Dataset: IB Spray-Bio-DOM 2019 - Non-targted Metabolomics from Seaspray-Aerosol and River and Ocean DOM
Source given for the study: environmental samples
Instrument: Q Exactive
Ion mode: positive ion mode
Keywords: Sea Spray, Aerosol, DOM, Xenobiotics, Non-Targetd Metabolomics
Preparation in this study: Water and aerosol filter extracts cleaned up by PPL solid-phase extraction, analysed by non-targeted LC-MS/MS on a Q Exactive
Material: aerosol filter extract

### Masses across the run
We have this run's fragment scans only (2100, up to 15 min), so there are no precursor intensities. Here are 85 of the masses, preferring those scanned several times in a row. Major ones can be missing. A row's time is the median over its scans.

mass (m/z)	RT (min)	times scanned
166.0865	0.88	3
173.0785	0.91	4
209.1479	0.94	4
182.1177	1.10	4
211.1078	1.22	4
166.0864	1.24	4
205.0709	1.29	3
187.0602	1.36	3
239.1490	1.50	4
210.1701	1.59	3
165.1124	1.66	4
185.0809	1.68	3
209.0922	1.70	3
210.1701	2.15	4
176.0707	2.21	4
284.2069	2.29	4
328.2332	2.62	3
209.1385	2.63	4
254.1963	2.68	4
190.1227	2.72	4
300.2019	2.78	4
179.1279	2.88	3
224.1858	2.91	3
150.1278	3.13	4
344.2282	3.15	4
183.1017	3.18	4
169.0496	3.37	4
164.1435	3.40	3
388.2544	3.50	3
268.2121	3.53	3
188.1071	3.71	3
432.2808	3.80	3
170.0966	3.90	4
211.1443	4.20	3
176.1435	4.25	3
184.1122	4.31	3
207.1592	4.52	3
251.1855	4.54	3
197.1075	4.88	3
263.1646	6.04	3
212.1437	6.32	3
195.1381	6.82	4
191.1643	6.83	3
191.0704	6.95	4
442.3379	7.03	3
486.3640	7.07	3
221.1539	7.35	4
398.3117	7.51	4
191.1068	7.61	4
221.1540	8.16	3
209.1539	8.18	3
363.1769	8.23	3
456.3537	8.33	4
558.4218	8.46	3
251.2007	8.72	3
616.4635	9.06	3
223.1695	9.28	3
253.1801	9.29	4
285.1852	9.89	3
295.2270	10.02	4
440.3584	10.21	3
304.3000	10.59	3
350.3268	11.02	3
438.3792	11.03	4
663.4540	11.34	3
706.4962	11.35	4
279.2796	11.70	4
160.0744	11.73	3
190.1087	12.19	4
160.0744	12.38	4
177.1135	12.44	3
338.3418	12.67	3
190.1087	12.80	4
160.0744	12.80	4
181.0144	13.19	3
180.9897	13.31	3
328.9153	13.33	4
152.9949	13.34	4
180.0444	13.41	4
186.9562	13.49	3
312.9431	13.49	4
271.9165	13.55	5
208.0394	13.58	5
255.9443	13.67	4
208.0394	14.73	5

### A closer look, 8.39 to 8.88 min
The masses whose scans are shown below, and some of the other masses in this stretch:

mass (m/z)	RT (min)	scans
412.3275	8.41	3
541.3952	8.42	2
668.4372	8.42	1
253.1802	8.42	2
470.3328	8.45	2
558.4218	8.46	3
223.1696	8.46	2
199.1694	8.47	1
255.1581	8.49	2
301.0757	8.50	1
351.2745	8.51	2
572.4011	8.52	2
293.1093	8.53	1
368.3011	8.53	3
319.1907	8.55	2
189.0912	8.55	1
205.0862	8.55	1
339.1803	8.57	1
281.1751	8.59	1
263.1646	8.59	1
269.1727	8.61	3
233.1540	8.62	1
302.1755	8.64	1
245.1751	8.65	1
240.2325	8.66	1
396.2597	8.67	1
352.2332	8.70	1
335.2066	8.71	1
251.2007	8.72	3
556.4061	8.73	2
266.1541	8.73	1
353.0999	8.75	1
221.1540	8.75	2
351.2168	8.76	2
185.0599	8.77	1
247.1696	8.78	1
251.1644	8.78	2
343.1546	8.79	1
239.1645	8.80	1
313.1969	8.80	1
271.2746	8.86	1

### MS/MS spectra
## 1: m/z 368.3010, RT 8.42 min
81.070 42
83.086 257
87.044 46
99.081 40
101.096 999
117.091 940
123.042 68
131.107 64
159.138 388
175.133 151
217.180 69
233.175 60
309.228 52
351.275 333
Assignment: Ion C18H42NO6+, likely [M+NH4]+ of C18H38O6; structure open. Estimated probability 0.97. Likely class: Organooxygen compounds.
Chance of each structure for C18H38O6 [M+NH4]+: CCCOCCCOCCCOCCCOCCCOCCCO 0.08; CCCOCC(C)OCC(C)OCC(C)OCC(C)OCC(C)O 0.04; CC(O)COC(C)COC(C)COC(C)COC(C)COC(C)C (in silico) 0.03; not listed 0.85
Assigned peaks: 351.275 C18H39O6+ (NH3 lost); 309.228 C15H33O6+ (C3H9N lost); 175.133 C9H19O3+; 159.138 C9H19O2+; 131.107 C7H15O2+; 117.091 C6H13O2+; 101.096 C6H13O+; 99.081 C6H11O+; 87.044 C4H7O2+; 83.086 C6H11+; 81.070 C6H9+

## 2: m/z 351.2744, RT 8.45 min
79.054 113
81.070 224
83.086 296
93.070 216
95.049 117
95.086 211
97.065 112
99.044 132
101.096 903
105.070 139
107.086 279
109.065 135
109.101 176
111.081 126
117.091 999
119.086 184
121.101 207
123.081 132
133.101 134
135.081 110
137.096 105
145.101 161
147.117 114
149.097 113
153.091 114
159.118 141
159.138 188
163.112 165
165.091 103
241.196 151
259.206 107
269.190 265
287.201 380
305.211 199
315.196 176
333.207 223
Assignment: Elutes with scan 1, and together they fit one molecule, C18H38O6, as [M+NH4]+ there and [M+H]+ here. That would make the ion C18H39O6+.
Assigned peaks: 165.091 C10H13O2+; 163.112 C11H15O+; 159.138 C9H19O2+; 159.118 C12H15+; 153.091 C9H13O2+; 149.097 C10H13O+; 147.117 C11H15+; 145.101 C11H13+; 137.096 C9H13O+; 135.081 C9H11O+; 133.101 C10H13+; 123.081 C8H11O+; 119.086 C9H11+; 117.091 C6H13O2+; 111.081 C7H11O+; 109.101 C8H13+; 109.065 C7H9O+; 107.086 C8H11+; 105.070 C8H9+; 101.096 C6H13O+; 99.044 C5H7O2+; 97.065 C6H9O+; 95.086 C7H11+; 95.049 C6H7O+; 93.070 C7H9+; 83.086 C6H11+; 81.070 C6H9+; 79.054 C6H7+

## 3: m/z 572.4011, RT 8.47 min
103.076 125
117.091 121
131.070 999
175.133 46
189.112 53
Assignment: Ion C27H58NO11+, likely [M+NH4]+ of C27H54O11; structure open. Estimated probability 0.99. Likely class: Organooxygen compounds.
Chance of each structure for C27H54O11 [M+NH4]+: CC(O)COC(C)COC(C)COC(C)COC(C)COC(C)COC(C)COC(C)COC(C)C(=O)O (in silico) 0.21; CC(O)COC(C)COC(C)COC(C)C(=O)OC(C)COC(C)COC(C)COC(C)COC(C)CO 0.06; CC(O)COC(C)COC(C)COC(C)COC(C)COC(C)COC(C)COC(C)COCCC(=O)O 0.04; not listed 0.69
Assigned peaks: 189.112 C9H17O4+; 175.133 C9H19O3+; 131.070 C6H11O3+; 117.091 C6H13O2+; 103.076 C5H11O2+

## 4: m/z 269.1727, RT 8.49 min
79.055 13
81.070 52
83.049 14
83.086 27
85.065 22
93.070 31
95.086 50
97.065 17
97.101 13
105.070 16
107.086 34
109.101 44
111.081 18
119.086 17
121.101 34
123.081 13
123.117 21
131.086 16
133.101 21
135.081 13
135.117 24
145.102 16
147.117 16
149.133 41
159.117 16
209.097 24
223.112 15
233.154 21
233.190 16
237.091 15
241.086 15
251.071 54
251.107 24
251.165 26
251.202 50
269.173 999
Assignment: Ion C13H26NaO4+, likely [M+Na]+ of C13H26O4; structure open. Another ion of the same compound would help confirm this. Estimated probability 0.91.
Assigned peaks: 269.173 C13H26NaO4+ precursor; 159.117 C12H15+; 149.133 C11H17+; 147.117 C11H15+; 145.102 C11H13+; 135.117 C10H15+; 135.081 C9H11O+; 133.101 C10H13+; 131.086 C10H11+; 123.117 C9H15+; 123.081 C8H11O+; 119.086 C9H11+; 111.081 C7H11O+; 109.101 C8H13+; 107.086 C8H11+; 105.070 C8H9+; 97.101 C7H13+; 97.065 C6H9O+; 95.086 C7H11+; 93.070 C7H9+; 85.065 C5H9O+; 83.086 C6H11+; 83.049 C5H7O+; 81.070 C6H9+; 79.055 C6H7+

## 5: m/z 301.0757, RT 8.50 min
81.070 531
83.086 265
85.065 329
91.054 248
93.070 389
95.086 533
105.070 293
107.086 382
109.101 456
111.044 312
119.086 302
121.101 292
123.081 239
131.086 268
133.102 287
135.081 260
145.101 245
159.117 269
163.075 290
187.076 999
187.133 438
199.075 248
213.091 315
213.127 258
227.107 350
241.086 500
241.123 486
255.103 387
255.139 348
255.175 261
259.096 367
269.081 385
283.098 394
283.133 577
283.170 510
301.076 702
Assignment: The ion is C18H15NaOP+. Another ion of the same compound would help confirm this.

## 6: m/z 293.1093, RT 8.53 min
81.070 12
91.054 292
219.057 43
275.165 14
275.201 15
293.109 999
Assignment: Best ion formula, uncertain: C19H18OP+.

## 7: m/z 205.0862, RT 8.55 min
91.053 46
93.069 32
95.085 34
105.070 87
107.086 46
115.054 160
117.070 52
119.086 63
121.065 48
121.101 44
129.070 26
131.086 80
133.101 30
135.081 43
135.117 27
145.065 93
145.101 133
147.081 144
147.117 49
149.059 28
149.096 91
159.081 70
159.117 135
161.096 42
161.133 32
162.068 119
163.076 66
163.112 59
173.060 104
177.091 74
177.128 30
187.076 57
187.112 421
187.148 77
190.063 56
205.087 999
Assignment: The ion is C12H13O3+. Estimated probability 1.00.
Assigned peaks: 205.087 C12H13O3+ precursor; 190.063 C11H10O3+•; 187.076 C12H11O2+ (H2O lost); 177.091 C11H13O2+ (CO lost); 173.060 C11H9O2+ (CH4O lost); 163.076 C10H11O2+ (C2H2O lost); 162.068 C10H10O2+•; 161.096 C11H13O+ (CO2 lost); 159.081 C11H11O+ (CH2O2 lost); 149.096 C10H13O+ (C2O2 lost); 149.059 C9H9O2+ (C3H4O lost); 147.081 C10H11O+ (C2H2O2 lost); 145.065 C10H9O+ (C2H4O2 lost); 135.081 C9H11O+ (C3H2O2 lost); 133.101 C10H13+ (C2O3 lost); 131.086 C10H11+ (C2H2O3 lost); 129.070 C10H9+ (C2H4O3 lost); 121.065 C8H9O+ (C4H4O2 lost); 119.086 C9H11+ (C3H2O3 lost); 117.070 C9H9+ (C3H4O3 lost); 115.054 C9H7+ (C3H6O3 lost); 107.086 C8H11+ (C4H2O3 lost); 105.070 C8H9+

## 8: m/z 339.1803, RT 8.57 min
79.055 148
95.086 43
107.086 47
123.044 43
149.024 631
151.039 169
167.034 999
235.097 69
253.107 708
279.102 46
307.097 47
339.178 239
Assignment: The ion is C18H27O6+. Estimated probability 1.00. Likely class: Benzene and substituted derivatives.
Assigned peaks: 339.178 C18H27O6+ precursor; 253.107 C13H17O5+ (C5H10O lost); 235.097 C13H15O4+; 167.034 C8H7O4+; 151.039 C8H7O3+; 149.024 C8H5O3+; 123.044 C7H7O2+; 107.086 C8H11+; 95.086 C7H11+; 79.055 C6H7+

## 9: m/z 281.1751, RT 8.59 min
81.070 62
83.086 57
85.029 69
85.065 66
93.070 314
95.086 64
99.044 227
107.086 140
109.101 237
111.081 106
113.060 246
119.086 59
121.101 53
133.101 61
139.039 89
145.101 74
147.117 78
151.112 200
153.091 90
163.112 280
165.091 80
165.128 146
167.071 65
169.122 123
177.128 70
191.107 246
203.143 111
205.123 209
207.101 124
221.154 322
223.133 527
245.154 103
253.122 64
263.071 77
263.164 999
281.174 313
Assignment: Ion C16H25O4+, likely [M+H]+ of C16H24O4; structure open. Estimated probability 0.76.
Assigned peaks: 281.174 C16H25O4+ precursor; 263.164 C16H23O3+ (H2O lost); 245.154 C16H21O2+ (2 H2O lost); 223.133 C13H19O3+ (C3H6O lost); 221.154 C14H21O2+ (C2H4O2 lost); 207.101 C12H15O3+ (C4H10O lost); 205.123 C13H17O2+ (C3H8O2 lost); 203.143 C14H19O+ (C2H6O3 lost); 191.107 C12H15O2+ (C4H10O2 lost); 177.128 C12H17O+; 169.122 C10H17O2+; 167.071 C9H11O3+; 165.128 C11H17O+; 165.091 C10H13O2+; 163.112 C11H15O+; 153.091 C9H13O2+; 151.112 C10H15O+; 147.117 C11H15+; 145.101 C11H13+; 139.039 C7H7O3+; 133.101 C10H13+; 119.086 C9H11+; 113.060 C6H9O2+; 111.081 C7H11O+; 109.101 C8H13+; 107.086 C8H11+; 99.044 C5H7O2+; 95.086 C7H11+; 93.070 C7H9+; 85.065 C5H9O+; 85.029 C4H5O2+; 83.086 C6H11+; 81.070 C6H9+

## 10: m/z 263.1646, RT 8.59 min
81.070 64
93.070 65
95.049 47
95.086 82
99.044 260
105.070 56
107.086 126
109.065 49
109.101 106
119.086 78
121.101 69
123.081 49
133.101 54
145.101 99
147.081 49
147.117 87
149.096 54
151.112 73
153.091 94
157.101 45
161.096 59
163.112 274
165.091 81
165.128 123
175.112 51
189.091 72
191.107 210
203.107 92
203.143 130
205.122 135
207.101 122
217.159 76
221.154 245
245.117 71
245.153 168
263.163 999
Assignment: Comes out with scan 9, and the two masses fit one molecule, C16H24O4, as [M+H]+ there and [M+H-H2O]+ here. The ion is then C16H23O3+.
Assigned peaks: 263.163 C16H23O3+ precursor; 245.153 C16H21O2+ (H2O lost); 221.154 C14H21O2+ (C2H2O lost); 217.159 C15H21O+ (CH2O2 lost); 207.101 C12H15O3+ (C4H8 lost); 205.122 C13H17O2+ (C3H6O lost); 203.143 C14H19O+ (C2H4O2 lost); 203.107 C13H15O2+ (C3H8O lost); 191.107 C12H15O2+ (C4H8O lost); 189.091 C12H13O2+ (C4H10O lost); 175.112 C12H15O+ (C4H8O2 lost); 165.128 C11H17O+ (C5H6O2 lost); 165.091 C10H13O2+ (C6H10O lost); 163.112 C11H15O+; 161.096 C11H13O+; 157.101 C12H13+; 153.091 C9H13O2+; 151.112 C10H15O+; 149.096 C10H13O+; 147.117 C11H15+; 147.081 C10H11O+; 145.101 C11H13+; 133.101 C10H13+; 123.081 C8H11O+; 119.086 C9H11+; 109.101 C8H13+; 109.065 C7H9O+; 107.086 C8H11+; 105.070 C8H9+; 99.044 C5H7O2+; 95.086 C7H11+; 95.049 C6H7O+; 93.070 C7H9+; 81.070 C6H9+

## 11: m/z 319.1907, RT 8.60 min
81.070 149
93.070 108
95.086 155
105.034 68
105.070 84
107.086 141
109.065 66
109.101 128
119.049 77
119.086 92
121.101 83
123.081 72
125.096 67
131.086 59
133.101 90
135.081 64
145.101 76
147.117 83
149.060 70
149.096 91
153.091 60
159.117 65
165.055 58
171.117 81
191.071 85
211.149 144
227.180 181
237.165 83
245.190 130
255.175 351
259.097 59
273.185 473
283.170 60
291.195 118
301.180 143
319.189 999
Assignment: The ion is C19H27O4+. This scan alone may not settle the call. Estimated probability 0.95.
Assigned peaks: 319.189 C19H27O4+ precursor; 301.180 C19H25O3+ (H2O lost); 291.195 C18H27O3+ (CO lost); 283.170 C19H23O2+ (2 H2O lost); 273.185 C18H25O2+ (CH2O2 lost); 255.175 C18H23O+ (CH2O2 + H2O lost); 245.190 C17H25O+ (C2H2O3 lost); 237.165 C18H21+; 227.180 C17H23+ (C2H4O4 lost); 211.149 C16H19+; 191.071 C11H11O3+; 171.117 C13H15+; 165.055 C9H9O3+; 159.117 C12H15+; 153.091 C9H13O2+; 149.096 C10H13O+; 149.060 C9H9O2+; 147.117 C11H15+; 145.101 C11H13+; 135.081 C9H11O+; 133.101 C10H13+; 131.086 C10H11+; 125.096 C8H13O+; 123.081 C8H11O+; 119.086 C9H11+; 119.049 C8H7O+; 109.101 C8H13+; 109.065 C7H9O+; 107.086 C8H11+; 105.070 C8H9+; 105.034 C7H5O+; 95.086 C7H11+; 93.070 C7H9+; 81.070 C6H9+

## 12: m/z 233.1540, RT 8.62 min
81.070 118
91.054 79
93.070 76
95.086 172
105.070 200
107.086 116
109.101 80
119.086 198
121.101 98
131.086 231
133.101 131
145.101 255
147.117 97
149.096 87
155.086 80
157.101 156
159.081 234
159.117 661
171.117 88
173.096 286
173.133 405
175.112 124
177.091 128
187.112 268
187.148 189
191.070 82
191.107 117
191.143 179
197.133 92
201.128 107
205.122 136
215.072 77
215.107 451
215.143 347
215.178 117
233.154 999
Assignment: The ion is C15H21O2+. Estimated probability 1.00.
Assigned peaks: 233.154 C15H21O2+ precursor; 215.143 C15H19O+ (H2O lost); 205.122 C13H17O2+ (C2H4 lost); 201.128 C14H17O+ (CH4O lost); 197.133 C15H17+ (2 H2O lost); 191.143 C13H19O+ (C2H2O lost); 191.107 C12H15O2+ (C3H6 lost); 187.148 C14H19+ (CH2O2 lost); 187.112 C13H15O+ (C2H6O lost); 177.091 C11H13O2+ (C4H8 lost); 175.112 C12H15O+ (C3H6O lost); 173.133 C13H17+ (C2H4O2 lost); 173.096 C12H13O+ (C3H8O lost); 171.117 C13H15+ (C2H6O2 lost); 159.117 C12H15+ (C3H6O2 lost); 159.081 C11H11O+ (C4H10O lost); 157.101 C12H13+ (C3H8O2 lost); 155.086 C12H11+; 149.096 C10H13O+ (C5H8O lost); 147.117 C11H15+ (C4H6O2 lost); 145.101 C11H13+ (C4H8O2 lost); 133.101 C10H13+; 131.086 C10H11+; 119.086 C9H11+; 109.101 C8H13+; 107.086 C8H11+; 105.070 C8H9+; 95.086 C7H11+; 93.070 C7H9+; 91.054 C7H7+; 81.070 C6H9+

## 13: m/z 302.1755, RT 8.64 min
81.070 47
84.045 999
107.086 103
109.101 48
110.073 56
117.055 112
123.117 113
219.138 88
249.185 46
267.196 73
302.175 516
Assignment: The ion is C18H24NO3+. Estimated probability 0.97.
Assigned peaks: 302.175 C18H24NO3+ precursor; 219.138 C14H19O2+ (C4H5NO lost); 123.117 C9H15+; 117.055 C5H9O3+; 109.101 C8H13+; 107.086 C8H11+; 84.045 C4H6NO+; 81.070 C6H9+

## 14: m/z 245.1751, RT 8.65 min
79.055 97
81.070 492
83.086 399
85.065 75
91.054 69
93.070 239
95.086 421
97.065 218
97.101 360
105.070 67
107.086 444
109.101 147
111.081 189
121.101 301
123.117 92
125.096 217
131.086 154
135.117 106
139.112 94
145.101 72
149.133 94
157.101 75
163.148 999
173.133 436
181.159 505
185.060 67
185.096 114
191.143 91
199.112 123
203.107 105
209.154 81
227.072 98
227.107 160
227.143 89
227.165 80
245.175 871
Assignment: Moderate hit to Brassylic acid, O=C(O)CCCCCCCCCCCC(=O)O; C13H24O4 as [M+H]+. The formula is firmer than the structure. In shorthand, FA 13:1;O2. Chain isomers are possible.
Assigned peaks: 245.175 C13H25O4+ precursor; 227.165 C13H23O3+ (H2O lost); 209.154 C13H21O2+ (2 H2O lost); 191.143 C13H19O+ (3 H2O lost); 181.159 C12H21O+ (CH2O2 + H2O lost); 173.133 C13H17+; 163.148 C12H19+; 149.133 C11H17+; 139.112 C9H15O+; 135.117 C10H15+; 131.086 C10H11+; 125.096 C8H13O+; 123.117 C9H15+; 111.081 C7H11O+; 109.101 C8H13+; 107.086 C8H11+; 105.070 C8H9+; 97.101 C7H13+; 97.065 C6H9O+; 95.086 C7H11+; 93.070 C7H9+; 91.054 C7H7+; 85.065 C5H9O+; 83.086 C6H11+; 81.070 C6H9+; 79.055 C6H7+

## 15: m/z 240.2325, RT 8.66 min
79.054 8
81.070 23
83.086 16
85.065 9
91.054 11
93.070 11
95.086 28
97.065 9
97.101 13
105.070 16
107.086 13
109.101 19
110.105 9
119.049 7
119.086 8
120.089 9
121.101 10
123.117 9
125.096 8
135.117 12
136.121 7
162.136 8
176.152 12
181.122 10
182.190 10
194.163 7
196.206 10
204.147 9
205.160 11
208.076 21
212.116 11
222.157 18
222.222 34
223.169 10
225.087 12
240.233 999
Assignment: Best ion formula, uncertain: C15H30NO+. Estimated probability 0.86.
Assigned peaks: 240.233 C15H30NO+ precursor; 222.222 C15H28N+ (H2O lost); 196.206 C13H26N+ (C2H4O lost); 182.190 C12H24N+ (C3H6O lost); 125.096 C8H13O+; 123.117 C9H15+; 119.086 C9H11+; 109.101 C8H13+; 107.086 C8H11+; 105.070 C8H9+; 97.101 C7H13+; 97.065 C6H9O+; 95.086 C7H11+; 93.070 C7H9+; 91.054 C7H7+; 85.065 C5H9O+; 83.086 C6H11+; 81.070 C6H9+; 79.054 C6H7+

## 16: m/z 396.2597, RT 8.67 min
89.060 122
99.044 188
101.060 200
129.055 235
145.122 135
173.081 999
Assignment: Ion C18H38NO8+, likely [M+NH4]+ of C18H34O8; structure open. Estimated probability 1.00.
Chance of each structure for C18H34O8 [M+NH4]+: CCCCOCCOCCOCCOCCOC(=O)CCCC(=O)OC (in silico) 0.19; not listed 0.81
Assigned peaks: 173.081 C8H13O4+; 145.122 C8H17O2+; 129.055 C6H9O3+; 101.060 C5H9O2+; 99.044 C5H7O2+; 89.060 C4H9O2+

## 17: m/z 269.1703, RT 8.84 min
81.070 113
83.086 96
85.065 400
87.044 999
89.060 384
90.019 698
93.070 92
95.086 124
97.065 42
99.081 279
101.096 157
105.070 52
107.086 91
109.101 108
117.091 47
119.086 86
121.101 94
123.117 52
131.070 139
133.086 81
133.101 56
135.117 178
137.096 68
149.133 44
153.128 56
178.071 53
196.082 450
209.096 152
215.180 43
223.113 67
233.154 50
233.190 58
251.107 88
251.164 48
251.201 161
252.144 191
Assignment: Ion C10H25N2O6+, likely [M+NH4]+ of C10H21NO6; structure open. Estimated probability 0.97.
Assigned peaks: 252.144 C10H22NO6+ (NH3 lost); 196.082 C6H14NO6+ (C4H11N lost); 137.096 C9H13O+; 133.086 C6H13O3+; 131.070 C6H11O3+; 123.117 C9H15+; 119.086 C9H11+; 117.091 C6H13O2+; 109.101 C8H13+; 107.086 C8H11+; 105.070 C8H9+; 101.096 C6H13O+; 99.081 C6H11O+; 97.065 C6H9O+; 95.086 C7H11+; 93.070 C7H9+; 90.019 C2H4NO3+; 89.060 C4H9O2+; 87.044 C4H7O2+; 85.065 C5H9O+; 83.086 C6H11+; 81.070 C6H9+

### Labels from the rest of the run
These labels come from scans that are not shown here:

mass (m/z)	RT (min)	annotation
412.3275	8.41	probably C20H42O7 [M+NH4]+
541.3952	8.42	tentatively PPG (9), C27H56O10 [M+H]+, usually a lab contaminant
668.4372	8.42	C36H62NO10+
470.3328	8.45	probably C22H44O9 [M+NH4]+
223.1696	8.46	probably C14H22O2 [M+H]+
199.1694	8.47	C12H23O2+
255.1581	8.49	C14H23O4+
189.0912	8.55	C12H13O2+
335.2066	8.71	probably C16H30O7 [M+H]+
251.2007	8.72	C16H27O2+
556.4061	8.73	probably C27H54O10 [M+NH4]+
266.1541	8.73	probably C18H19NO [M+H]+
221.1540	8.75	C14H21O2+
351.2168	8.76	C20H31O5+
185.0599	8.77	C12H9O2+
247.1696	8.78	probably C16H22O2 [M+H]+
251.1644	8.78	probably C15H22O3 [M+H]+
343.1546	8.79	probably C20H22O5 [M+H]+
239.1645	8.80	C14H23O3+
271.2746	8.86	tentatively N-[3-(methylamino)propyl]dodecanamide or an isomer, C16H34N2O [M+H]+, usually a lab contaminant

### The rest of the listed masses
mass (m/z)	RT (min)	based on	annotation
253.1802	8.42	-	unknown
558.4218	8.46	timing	probably [M+NH4]+ of the molecule that gives 541.3952 (tentatively PPG (9)), usually a lab contaminant
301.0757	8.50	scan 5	probably C18H15NaOP+
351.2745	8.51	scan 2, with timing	probably [M+H]+ of the molecule that gives 368.3011 (C18H38O6)
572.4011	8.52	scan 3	probably C27H54O11 [M+NH4]+
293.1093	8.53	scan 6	tentatively C19H18OP+
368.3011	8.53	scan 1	probably C18H38O6 [M+NH4]+
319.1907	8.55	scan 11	probably C19H27O4+
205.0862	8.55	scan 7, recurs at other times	C12H13O3+ (perhaps background, or a peak's tail)
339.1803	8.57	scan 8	C18H27O6+
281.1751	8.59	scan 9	probably C16H24O4 [M+H]+
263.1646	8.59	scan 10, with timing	probably [M+H-H2O]+ of the molecule that gives 281.1751 (C16H24O4)
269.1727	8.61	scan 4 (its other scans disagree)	probably C13H26O4 [M+Na]+
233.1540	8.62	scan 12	C15H21O2+
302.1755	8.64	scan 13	C18H24NO3+
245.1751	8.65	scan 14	tentatively Brassylic acid or an isomer, C13H24O4 [M+H]+, usually a lab contaminant
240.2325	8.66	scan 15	tentatively C15H30NO+
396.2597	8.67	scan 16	probably C18H34O8 [M+NH4]+
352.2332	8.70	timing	probably [M+NH4]+ of the molecule that gives 335.2066 (C16H30O7)
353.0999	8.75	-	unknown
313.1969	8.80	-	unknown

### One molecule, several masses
- At 8.42 min, 2 masses probably come from one molecule, tentatively PPG (9) (C27H56O10), usually a lab contaminant: 541.3952 [M+H]+ and 558.4218 [M+NH4]+.
- At 8.53 min, 2 masses probably come from one molecule, C18H38O6: 368.3011 [M+NH4]+ and 351.2745 [M+H]+.
- At 8.59 min, 2 masses probably come from one molecule, C16H24O4: 281.1751 [M+H]+ and 263.1646 [M+H-H2O]+.
- At 8.71 min, 2 masses probably come from one molecule, C16H30O7: 335.2066 [M+H]+ and 352.2332 [M+NH4]+.